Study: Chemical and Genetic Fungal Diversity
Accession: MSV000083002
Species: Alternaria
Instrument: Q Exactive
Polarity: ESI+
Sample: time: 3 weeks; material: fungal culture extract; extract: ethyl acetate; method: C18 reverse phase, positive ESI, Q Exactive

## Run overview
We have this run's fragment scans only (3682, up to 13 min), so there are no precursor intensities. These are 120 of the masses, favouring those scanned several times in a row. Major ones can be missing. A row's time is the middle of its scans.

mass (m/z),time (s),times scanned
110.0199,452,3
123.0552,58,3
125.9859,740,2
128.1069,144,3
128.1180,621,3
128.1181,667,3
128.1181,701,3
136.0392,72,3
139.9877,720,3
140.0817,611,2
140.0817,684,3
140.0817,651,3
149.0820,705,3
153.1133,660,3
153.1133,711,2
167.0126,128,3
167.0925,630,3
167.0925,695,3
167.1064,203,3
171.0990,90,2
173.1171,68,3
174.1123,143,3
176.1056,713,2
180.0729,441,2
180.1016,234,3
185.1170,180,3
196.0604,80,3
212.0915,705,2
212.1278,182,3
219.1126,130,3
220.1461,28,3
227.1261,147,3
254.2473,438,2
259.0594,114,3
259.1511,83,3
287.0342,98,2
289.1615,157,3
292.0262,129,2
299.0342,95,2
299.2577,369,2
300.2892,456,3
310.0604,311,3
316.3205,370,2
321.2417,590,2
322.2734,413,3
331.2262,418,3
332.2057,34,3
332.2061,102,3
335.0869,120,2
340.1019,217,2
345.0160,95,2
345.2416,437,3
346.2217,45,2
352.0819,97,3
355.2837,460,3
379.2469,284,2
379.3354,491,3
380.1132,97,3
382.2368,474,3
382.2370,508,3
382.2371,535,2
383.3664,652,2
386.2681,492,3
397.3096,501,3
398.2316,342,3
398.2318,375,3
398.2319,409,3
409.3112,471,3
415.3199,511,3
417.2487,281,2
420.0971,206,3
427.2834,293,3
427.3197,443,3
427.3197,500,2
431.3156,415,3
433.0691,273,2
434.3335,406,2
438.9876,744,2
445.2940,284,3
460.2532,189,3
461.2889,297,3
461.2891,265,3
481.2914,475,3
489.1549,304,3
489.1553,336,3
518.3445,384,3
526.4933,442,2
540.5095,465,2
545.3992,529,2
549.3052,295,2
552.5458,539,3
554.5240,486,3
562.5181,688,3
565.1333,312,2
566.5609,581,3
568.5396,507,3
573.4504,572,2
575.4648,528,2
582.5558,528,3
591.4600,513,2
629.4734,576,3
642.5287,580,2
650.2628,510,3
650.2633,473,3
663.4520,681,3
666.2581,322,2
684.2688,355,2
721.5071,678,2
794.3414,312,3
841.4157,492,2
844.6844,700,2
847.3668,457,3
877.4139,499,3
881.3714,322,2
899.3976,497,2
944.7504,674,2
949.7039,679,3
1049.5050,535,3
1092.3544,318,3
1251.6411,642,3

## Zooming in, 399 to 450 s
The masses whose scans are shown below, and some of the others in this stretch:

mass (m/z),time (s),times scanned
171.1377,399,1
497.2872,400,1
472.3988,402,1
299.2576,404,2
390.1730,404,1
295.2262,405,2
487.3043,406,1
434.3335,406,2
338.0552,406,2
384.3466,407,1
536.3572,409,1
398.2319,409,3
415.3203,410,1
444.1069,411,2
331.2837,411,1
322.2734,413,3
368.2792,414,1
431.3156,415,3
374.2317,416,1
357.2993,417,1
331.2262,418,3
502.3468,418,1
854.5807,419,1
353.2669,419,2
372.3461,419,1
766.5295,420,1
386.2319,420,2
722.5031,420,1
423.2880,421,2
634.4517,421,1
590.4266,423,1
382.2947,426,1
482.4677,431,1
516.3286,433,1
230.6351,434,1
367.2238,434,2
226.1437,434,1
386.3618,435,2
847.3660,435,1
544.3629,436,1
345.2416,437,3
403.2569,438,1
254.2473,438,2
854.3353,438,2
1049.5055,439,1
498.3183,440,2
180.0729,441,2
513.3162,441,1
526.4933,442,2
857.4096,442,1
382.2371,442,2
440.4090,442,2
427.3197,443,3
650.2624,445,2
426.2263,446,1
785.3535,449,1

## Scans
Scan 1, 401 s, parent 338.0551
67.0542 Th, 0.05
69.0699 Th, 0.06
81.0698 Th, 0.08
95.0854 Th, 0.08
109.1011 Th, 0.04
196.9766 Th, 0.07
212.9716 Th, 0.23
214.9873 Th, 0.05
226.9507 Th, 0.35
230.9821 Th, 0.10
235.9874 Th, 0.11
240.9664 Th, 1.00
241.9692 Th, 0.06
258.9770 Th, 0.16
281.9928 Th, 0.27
Likely inorganic or metal-containing ion.

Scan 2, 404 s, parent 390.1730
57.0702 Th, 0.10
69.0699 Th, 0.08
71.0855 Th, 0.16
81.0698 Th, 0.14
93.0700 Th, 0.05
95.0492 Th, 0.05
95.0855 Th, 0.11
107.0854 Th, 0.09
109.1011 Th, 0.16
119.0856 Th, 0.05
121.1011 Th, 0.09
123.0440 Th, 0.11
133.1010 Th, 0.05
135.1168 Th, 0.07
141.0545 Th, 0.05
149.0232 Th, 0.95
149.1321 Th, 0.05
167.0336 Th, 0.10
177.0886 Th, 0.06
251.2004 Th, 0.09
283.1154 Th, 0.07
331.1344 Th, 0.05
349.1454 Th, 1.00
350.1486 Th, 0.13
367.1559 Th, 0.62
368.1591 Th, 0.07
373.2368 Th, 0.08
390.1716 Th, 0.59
Fragments with one fitting formula: 135.1168 C10H15+, 133.1010 C10H13+, 123.0440 C7H7O2+, 109.1011 C8H13+, 107.0854 C8H11+, 95.0855 C7H11+, 93.0700 C7H9+, 81.0698 C6H9+, 71.0855 C5H11+, 69.0699 C5H9+, 57.0702 C4H9+.

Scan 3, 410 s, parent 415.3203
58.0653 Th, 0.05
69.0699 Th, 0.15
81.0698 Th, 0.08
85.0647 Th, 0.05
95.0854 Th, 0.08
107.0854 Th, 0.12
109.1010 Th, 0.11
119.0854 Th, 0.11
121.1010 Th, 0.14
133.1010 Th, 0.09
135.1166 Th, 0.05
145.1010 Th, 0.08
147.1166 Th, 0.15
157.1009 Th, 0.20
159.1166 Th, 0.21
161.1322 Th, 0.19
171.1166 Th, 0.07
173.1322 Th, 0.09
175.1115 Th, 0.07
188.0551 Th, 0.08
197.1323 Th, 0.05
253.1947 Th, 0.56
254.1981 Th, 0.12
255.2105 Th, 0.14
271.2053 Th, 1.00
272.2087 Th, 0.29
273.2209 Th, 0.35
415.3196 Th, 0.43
Ion formula C27H43O3+; adduct and structure open.
Annotated peaks: 415.3196 C27H43O3+ precursor; 273.2209 C19H29O+ (C8H14O2 lost); 271.2053 C19H27O+ (C8H16O2 lost); 255.2105 C19H27+ (C8H16O3 lost); 253.1947 C19H25+ (C8H18O3 lost); 197.1323 C15H17+; 175.1115 C12H15O+; 173.1322 C13H17+; 171.1166 C13H15+; 161.1322 C12H17+; 159.1166 C12H15+; 157.1009 C12H13+; 147.1166 C11H15+; 145.1010 C11H13+; 135.1166 C10H15+; 133.1010 C10H13+; 119.0854 C9H11+; 109.1010 C8H13+; 107.0854 C8H11+; 95.0854 C7H11+; 85.0647 C5H9O+; 81.0698 C6H9+; 69.0699 C5H9+

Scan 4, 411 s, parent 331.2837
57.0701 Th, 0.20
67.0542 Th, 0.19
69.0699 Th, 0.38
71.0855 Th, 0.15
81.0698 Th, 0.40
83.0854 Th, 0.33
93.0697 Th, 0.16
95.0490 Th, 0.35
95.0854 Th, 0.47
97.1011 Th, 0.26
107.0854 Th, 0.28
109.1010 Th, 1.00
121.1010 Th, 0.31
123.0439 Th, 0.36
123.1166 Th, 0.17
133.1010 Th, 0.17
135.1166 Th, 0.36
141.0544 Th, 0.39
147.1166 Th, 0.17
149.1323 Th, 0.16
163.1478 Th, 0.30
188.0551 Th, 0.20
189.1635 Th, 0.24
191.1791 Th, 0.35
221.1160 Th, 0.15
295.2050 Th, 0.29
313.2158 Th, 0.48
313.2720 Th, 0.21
Ion C19H39O4+, likely [M+H]+ of C19H38O4; structure open.
Annotated peaks: 163.1478 C12H19+; 149.1323 C11H17+; 147.1166 C11H15+; 135.1166 C10H15+; 133.1010 C10H13+; 123.1166 C9H15+; 109.1010 C8H13+; 107.0854 C8H11+; 97.1011 C7H13+; 95.0854 C7H11+; 95.0490 C6H7O+; 93.0697 C7H9+; 83.0854 C6H11+; 81.0698 C6H9+; 71.0855 C5H11+; 69.0699 C5H9+; 67.0542 C5H7+; 57.0701 C4H9+

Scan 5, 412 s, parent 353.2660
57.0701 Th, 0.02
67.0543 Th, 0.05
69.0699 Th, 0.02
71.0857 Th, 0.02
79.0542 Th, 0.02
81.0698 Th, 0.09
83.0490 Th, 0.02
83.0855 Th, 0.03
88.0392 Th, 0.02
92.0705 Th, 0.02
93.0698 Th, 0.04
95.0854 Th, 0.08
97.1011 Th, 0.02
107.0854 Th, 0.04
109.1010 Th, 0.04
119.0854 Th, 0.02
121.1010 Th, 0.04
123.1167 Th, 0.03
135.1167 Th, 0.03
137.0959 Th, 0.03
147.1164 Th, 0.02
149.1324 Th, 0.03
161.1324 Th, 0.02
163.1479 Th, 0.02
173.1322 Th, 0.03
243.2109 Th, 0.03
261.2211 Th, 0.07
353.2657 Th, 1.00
Ion C19H38NaO4+, likely [M+Na]+ of C19H38O4; structure open. This ion alone may not settle the call.
Annotated peaks: 353.2657 C19H38NaO4+ precursor; 261.2211 C18H29O+; 243.2109 C18H27+; 173.1322 C13H17+; 163.1479 C12H19+; 161.1324 C12H17+; 149.1324 C11H17+; 147.1164 C11H15+; 137.0959 C9H13O+; 135.1167 C10H15+; 123.1167 C9H15+; 119.0854 C9H11+; 109.1010 C8H13+; 107.0854 C8H11+; 97.1011 C7H13+; 95.0854 C7H11+; 93.0698 C7H9+; 83.0855 C6H11+; 83.0490 C5H7O+; 81.0698 C6H9+; 79.0542 C6H7+; 71.0857 C5H11+; 69.0699 C5H9+; 67.0543 C5H7+; 57.0701 C4H9+

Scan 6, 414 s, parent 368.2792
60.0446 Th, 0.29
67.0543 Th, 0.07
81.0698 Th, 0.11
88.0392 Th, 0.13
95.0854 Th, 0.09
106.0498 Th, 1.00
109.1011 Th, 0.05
Ion formula C21H38NO4+; adduct and structure open. Likely class: Carboxylic acids and derivatives.
Annotated peaks: 109.1011 C8H13+; 106.0498 C3H8NO3+; 95.0854 C7H11+; 88.0392 C3H6NO2+; 81.0698 C6H9+; 67.0543 C5H7+; 60.0446 C2H6NO+

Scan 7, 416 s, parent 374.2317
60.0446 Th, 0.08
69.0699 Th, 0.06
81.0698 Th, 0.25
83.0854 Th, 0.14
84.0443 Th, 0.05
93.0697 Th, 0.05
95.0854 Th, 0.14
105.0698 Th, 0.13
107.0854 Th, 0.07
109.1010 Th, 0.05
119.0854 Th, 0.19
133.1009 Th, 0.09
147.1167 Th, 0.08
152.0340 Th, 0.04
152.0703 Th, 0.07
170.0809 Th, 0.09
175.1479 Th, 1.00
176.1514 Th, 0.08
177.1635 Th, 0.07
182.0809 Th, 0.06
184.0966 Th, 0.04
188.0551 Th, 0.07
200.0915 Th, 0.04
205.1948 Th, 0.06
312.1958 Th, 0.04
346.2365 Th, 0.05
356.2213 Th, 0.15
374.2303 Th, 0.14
C22H31NO4, [M+H]+: Equisetin or an isomer (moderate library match). CC=CC1C=CC2CC(C)CCC2C1(C)C(O)=C1C(=O)C(CO)N(C)C1=O.
Annotated peaks: 374.2303 C22H32NO4+ precursor; 356.2213 C22H30NO3+ (H2O lost); 346.2365 C21H32NO3+ (CO lost); 205.1948 C15H25+ (C7H7NO4 lost); 200.0915 C9H14NO4+ (C13H18 lost); 184.0966 C9H14NO3+ (C13H18O lost); 182.0809 C9H12NO3+ (C13H20O lost); 177.1635 C13H21+ (C9H11NO4 lost); 175.1479 C13H19+ (C9H13NO4 lost); 170.0809 C8H12NO3+; 152.0703 C8H10NO2+; 152.0340 C7H6NO3+; 147.1167 C11H15+; 133.1009 C10H13+; 119.0854 C9H11+; 105.0698 C8H9+; 95.0854 C7H11+; 83.0854 C6H11+; 81.0698 C6H9+

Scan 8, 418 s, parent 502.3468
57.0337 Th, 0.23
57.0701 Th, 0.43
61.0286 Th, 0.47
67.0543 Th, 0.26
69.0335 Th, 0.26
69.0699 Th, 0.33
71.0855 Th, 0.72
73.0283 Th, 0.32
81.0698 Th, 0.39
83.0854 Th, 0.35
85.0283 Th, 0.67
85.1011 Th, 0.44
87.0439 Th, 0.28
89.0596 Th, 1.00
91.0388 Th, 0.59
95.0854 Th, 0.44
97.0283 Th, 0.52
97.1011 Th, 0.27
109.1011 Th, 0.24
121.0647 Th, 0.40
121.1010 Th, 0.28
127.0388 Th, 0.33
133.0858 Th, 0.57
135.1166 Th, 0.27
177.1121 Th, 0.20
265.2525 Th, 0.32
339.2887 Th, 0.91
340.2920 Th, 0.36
Fragments with one fitting formula: 135.1166 C10H15+, 133.0858 C6H13O3+, 127.0388 C6H7O3+, 121.0647 C8H9O+, 109.1011 C8H13+, 97.1011 C7H13+, 97.0283 C5H5O2+, 95.0854 C7H11+, 91.0388 C3H7O3+, 89.0596 C4H9O2+, 87.0439 C4H7O2+, 85.1011 C6H13+, 85.0283 C4H5O2+, 83.0854 C6H11+, 81.0698 C6H9+, 73.0283 C3H5O2+, 71.0855 C5H11+, 69.0699 C5H9+, 69.0335 C4H5O+, 67.0543 C5H7+, 61.0286 C2H5O2+, 57.0701 C4H9+, 57.0337 C3H5O+. Possible markers: 133.0858 (polyethylene glycol unit), 89.0596 (polyethylene glycol unit).

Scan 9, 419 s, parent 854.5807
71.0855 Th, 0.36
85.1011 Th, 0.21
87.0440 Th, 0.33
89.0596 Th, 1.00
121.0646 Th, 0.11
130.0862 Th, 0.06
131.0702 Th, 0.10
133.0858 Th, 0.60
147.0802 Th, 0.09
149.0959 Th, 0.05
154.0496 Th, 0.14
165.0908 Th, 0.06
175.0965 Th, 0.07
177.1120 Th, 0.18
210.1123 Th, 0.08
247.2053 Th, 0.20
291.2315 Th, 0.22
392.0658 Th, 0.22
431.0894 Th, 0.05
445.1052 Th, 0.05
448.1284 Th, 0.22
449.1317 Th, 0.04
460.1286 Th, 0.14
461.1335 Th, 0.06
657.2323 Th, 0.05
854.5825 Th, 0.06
Ion formula C43H84NO15+; adduct and structure open.
Annotated peaks: 854.5825 C43H84NO15+ precursor; 460.1286 C15H26NO15+; 448.1284 C14H26NO15+; 392.0658 C10H18NO15+; 291.2315 C19H31O2+; 247.2053 C17H27O+; 210.1123 C11H16NO3+; 177.1120 C8H17O4+; 175.0965 C8H15O4+; 165.0908 C10H13O2+; 154.0496 C7H8NO3+; 149.0959 C10H13O+; 147.0802 C10H11O+; 133.0858 C6H13O3+; 131.0702 C6H11O3+; 121.0646 C8H9O+; 89.0596 C4H9O2+; 87.0440 C4H7O2+; 85.1011 C6H13+; 71.0855 C5H11+

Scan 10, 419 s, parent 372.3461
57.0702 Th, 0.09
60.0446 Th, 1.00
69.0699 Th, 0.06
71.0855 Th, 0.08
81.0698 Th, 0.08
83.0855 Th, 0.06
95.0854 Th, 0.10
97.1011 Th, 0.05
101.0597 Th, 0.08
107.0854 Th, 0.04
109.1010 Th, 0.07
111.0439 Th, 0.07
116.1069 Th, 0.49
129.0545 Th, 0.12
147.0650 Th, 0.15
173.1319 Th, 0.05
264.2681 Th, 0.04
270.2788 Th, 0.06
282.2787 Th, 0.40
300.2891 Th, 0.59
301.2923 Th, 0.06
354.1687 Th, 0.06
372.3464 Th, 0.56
Ion C22H46NO3+, likely [M+H]+ of C22H45NO3; structure open.
Annotated peaks: 372.3464 C22H46NO3+ precursor; 300.2891 C18H38NO2+ (C4H8O lost); 282.2787 C18H36NO+ (C4H10O2 lost); 270.2788 C17H36NO+ (C5H10O2 lost); 173.1319 C13H17+; 129.0545 C6H9O3+; 116.1069 C6H14NO+; 111.0439 C6H7O2+; 109.1010 C8H13+; 107.0854 C8H11+; 101.0597 C5H9O2+; 97.1011 C7H13+; 95.0854 C7H11+; 83.0855 C6H11+; 81.0698 C6H9+; 71.0855 C5H11+; 69.0699 C5H9+; 60.0446 C2H6NO+; 57.0702 C4H9+

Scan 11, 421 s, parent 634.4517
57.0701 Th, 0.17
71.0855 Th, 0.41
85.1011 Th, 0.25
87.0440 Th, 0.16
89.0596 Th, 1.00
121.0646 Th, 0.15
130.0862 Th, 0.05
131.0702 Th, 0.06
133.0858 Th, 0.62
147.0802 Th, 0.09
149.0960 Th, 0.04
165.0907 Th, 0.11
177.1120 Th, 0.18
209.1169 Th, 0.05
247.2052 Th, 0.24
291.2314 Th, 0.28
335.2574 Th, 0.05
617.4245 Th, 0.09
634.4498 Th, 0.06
Ion formula C33H64NO10+; adduct and structure open.
Annotated peaks: 634.4498 C33H64NO10+ precursor; 617.4245 C33H61O10+ (NH3 lost); 335.2574 C21H35O3+; 291.2314 C19H31O2+; 247.2052 C17H27O+; 209.1169 C12H17O3+; 177.1120 C8H17O4+; 165.0907 C10H13O2+; 149.0960 C10H13O+; 147.0802 C10H11O+; 133.0858 C6H13O3+; 131.0702 C6H11O3+; 121.0646 C8H9O+; 89.0596 C4H9O2+; 87.0440 C4H7O2+; 85.1011 C6H13+; 71.0855 C5H11+; 57.0701 C4H9+

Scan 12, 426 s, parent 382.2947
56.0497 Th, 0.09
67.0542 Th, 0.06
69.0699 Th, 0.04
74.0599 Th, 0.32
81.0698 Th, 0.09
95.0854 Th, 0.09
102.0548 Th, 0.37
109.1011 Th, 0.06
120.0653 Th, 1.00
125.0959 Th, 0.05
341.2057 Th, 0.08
Ion formula C22H40NO4+; adduct and structure open.
Annotated peaks: 125.0959 C8H13O+; 120.0653 C4H10NO3+; 109.1011 C8H13+; 102.0548 C4H8NO2+; 95.0854 C7H11+; 81.0698 C6H9+; 74.0599 C3H8NO+; 69.0699 C5H9+; 67.0542 C5H7+; 56.0497 C3H6N+

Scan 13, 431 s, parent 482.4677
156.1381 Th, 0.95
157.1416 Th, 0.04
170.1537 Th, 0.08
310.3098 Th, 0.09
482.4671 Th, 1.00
Best ion formula, uncertain: C29H60N3O2+.
Annotated peaks: 482.4671 C29H60N3O2+ precursor; 310.3098 C20H40NO+ (C9H20N2O lost); 170.1537 C10H20NO+; 156.1381 C9H18NO+

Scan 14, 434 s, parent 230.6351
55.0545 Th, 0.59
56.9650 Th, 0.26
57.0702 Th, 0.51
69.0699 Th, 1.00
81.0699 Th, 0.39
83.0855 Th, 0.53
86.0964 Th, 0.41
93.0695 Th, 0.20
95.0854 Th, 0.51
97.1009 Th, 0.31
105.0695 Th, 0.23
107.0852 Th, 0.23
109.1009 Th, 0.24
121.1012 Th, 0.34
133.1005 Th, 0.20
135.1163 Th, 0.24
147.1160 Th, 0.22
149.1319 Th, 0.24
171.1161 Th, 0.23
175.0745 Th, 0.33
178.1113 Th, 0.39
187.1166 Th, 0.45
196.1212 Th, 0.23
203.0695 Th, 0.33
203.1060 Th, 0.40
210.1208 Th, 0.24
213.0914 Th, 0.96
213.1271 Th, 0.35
No annotation.

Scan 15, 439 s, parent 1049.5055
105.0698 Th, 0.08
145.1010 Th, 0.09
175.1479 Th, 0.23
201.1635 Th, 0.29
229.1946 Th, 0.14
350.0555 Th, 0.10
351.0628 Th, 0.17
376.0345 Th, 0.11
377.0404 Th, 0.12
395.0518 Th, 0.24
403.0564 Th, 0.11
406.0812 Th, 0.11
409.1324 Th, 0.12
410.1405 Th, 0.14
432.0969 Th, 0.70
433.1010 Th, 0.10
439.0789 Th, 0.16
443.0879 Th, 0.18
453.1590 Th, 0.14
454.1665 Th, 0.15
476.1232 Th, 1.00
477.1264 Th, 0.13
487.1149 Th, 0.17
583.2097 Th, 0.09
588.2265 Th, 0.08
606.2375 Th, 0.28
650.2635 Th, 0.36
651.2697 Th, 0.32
Fragments with one fitting formula: 145.1010 C11H13+, 105.0698 C8H9+.

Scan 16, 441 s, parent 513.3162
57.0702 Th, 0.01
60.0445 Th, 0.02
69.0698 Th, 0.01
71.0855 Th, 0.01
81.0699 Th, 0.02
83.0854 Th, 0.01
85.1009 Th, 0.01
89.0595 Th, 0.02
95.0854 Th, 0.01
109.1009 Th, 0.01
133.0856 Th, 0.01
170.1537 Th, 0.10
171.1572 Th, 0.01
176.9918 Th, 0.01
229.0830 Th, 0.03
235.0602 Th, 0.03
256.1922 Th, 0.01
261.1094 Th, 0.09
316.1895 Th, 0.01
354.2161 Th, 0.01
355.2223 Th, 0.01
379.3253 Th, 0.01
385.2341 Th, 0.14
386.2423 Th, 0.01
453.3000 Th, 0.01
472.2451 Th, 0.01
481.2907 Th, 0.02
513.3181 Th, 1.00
Best ion formula, uncertain: C29H46NaO6+.
Annotated peaks: 513.3181 C29H46NaO6+ precursor; 481.2907 C28H42NaO5+ (CH4O lost); 453.3000 C29H41O4+; 386.2423 C22H35NaO4+•; 385.2341 C22H34NaO4+ (C7H12O2 lost); 261.1094 C13H18NaO4+; 235.0602 C12H11O5+; 229.0830 C12H14NaO3+; 109.1009 C8H13+; 95.0854 C7H11+; 85.1009 C6H13+; 83.0854 C6H11+; 81.0699 C6H9+; 71.0855 C5H11+; 69.0698 C5H9+; 57.0702 C4H9+

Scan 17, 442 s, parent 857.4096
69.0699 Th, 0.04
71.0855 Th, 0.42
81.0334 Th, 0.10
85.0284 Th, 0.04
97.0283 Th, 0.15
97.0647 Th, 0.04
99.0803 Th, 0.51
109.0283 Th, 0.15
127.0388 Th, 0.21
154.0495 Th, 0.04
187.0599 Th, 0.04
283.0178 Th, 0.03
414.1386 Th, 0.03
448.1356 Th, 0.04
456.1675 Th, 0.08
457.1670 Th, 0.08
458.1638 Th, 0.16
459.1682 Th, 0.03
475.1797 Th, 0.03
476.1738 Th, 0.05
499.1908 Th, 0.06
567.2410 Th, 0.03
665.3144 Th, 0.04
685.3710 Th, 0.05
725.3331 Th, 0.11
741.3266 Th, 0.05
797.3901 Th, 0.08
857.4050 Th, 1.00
Neutral losses: C2H4O2 to 797.3901. Fragments with one fitting formula: 154.0495 C7H8NO3+, 127.0388 C6H7O3+, 109.0283 C6H5O2+, 99.0803 C6H11O+, 97.0647 C6H9O+, 97.0283 C5H5O2+, 85.0284 C4H5O2+, 81.0334 C5H5O+, 71.0855 C5H11+, 69.0699 C5H9+.

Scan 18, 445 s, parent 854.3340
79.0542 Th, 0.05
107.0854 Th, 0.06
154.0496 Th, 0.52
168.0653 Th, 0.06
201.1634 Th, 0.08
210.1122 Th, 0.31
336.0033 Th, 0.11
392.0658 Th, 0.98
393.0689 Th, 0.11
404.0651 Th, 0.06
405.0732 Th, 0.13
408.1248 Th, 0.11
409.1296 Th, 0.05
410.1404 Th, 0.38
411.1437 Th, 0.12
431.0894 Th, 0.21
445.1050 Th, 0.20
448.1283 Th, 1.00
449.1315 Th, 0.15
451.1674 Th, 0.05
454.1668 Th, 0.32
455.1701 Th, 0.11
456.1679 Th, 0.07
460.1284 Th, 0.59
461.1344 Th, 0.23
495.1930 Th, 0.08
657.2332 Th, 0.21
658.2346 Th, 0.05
Fragments with one fitting formula: 168.0653 C8H10NO3+, 154.0496 C7H8NO3+, 107.0854 C8H11+, 79.0542 C6H7+.

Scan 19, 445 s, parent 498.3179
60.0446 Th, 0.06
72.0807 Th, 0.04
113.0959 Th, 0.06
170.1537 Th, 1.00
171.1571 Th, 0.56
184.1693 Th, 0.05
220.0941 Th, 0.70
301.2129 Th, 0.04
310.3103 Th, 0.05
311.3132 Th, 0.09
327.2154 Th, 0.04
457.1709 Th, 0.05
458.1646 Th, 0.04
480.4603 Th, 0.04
Fragments with one fitting formula: 170.1537 C10H20NO+, 113.0959 C7H13O+, 60.0446 C2H6NO+.

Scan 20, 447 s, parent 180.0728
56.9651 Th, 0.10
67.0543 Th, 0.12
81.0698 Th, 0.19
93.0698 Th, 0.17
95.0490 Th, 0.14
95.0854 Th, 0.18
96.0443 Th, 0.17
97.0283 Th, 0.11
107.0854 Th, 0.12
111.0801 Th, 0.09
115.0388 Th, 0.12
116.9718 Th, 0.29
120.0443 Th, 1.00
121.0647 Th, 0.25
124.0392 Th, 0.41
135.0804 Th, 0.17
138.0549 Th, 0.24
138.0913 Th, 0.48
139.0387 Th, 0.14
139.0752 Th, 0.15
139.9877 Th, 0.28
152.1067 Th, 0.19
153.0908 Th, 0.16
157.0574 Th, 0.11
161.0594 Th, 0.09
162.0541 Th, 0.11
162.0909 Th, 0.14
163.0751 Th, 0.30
Fragments with one fitting formula: 107.0854 C8H11+, 97.0283 C5H5O2+, 96.0443 C5H6NO+.

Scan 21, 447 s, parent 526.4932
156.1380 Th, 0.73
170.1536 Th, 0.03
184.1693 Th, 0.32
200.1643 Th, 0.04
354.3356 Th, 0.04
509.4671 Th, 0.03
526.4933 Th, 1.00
Best ion formula, uncertain: C31H64N3O3+. A better scan would help confirm this.
Annotated peaks: 526.4933 C31H64N3O3+ precursor; 509.4671 C31H61N2O3+ (NH3 lost); 354.3356 C22H44NO2+ (C9H20N2O lost); 200.1643 C11H22NO2+; 184.1693 C11H22NO+; 170.1536 C10H20NO+; 156.1380 C9H18NO+

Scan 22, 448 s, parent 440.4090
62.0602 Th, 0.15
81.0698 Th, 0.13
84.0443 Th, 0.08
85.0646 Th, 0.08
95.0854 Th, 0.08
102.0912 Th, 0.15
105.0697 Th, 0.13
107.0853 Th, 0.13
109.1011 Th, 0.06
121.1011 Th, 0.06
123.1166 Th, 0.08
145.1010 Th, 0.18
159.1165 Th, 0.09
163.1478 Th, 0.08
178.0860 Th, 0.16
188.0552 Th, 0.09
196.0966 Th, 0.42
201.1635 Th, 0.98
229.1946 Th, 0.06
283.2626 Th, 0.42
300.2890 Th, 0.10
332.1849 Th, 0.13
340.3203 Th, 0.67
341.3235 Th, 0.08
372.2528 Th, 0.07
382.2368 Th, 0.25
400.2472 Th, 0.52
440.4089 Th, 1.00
Best ion formula, uncertain: C27H54NO3+.
Annotated peaks: 440.4089 C27H54NO3+ precursor; 340.3203 C21H42NO2+ (C6H12O lost); 300.2890 C18H38NO2+ (C9H16O lost); 283.2626 C18H35O2+ (C9H19NO lost); 229.1946 C17H25+; 201.1635 C15H21+; 163.1478 C12H19+; 159.1165 C12H15+; 145.1010 C11H13+; 123.1166 C9H15+; 109.1011 C8H13+; 107.0853 C8H11+; 105.0697 C8H9+; 102.0912 C5H12NO+; 95.0854 C7H11+; 85.0646 C5H9O+; 84.0443 C4H6NO+; 81.0698 C6H9+; 62.0602 C2H8NO+
Ranked candidates for C27H53NO3 [M+H]+: CCCCCCCCCCCCCCCC(=O)OCCN1C(C)(C)CC(O)CC1(C)C (in silico) 14%; other 86%

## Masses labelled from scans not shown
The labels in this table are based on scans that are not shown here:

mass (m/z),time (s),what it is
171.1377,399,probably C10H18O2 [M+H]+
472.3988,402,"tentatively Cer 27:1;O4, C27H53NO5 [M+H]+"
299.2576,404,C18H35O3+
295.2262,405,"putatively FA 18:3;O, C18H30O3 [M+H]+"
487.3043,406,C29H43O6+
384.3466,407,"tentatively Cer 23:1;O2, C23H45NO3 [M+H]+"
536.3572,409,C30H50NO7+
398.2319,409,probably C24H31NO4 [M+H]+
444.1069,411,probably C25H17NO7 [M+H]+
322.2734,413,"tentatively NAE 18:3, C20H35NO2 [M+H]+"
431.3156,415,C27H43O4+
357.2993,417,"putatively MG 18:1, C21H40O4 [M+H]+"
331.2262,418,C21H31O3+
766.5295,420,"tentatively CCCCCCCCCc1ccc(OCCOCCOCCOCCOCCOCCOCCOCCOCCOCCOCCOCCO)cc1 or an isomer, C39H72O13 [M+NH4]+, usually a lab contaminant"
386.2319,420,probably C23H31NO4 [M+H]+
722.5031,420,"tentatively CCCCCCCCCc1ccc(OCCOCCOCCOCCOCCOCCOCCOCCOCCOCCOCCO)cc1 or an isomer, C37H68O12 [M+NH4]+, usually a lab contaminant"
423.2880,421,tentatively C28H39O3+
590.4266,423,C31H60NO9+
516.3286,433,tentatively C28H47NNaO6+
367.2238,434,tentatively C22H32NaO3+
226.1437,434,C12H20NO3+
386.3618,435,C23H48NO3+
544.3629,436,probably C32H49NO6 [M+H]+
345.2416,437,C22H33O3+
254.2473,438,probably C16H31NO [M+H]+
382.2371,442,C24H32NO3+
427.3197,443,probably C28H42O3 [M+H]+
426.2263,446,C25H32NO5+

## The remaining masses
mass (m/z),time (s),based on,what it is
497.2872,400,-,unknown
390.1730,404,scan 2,unknown
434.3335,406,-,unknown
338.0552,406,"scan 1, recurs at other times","probably an inorganic or metal-containing ion (perhaps background, or a peak's tail)"
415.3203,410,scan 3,C27H43O3+
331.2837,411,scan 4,probably C19H38O4 [M+H]+
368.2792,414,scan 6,C21H38NO4+
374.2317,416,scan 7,"tentatively Equisetin or an isomer, C22H31NO4 [M+H]+"
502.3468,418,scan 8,unknown
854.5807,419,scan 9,C43H84NO15+
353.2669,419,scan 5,probably C19H38O4 [M+Na]+
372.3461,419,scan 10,probably C22H45NO3 [M+H]+
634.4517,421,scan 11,C33H64NO10+
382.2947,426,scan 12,C22H40NO4+
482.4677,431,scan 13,tentatively C29H60N3O2+
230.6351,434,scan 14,unknown
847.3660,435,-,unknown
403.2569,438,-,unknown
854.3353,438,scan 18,unknown
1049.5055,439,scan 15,unknown
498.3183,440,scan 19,unknown
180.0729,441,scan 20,unknown
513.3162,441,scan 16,tentatively C29H46NaO6+
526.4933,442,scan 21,tentatively C31H64N3O3+
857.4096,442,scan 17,unknown
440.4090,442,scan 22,tentatively C27H54NO3+
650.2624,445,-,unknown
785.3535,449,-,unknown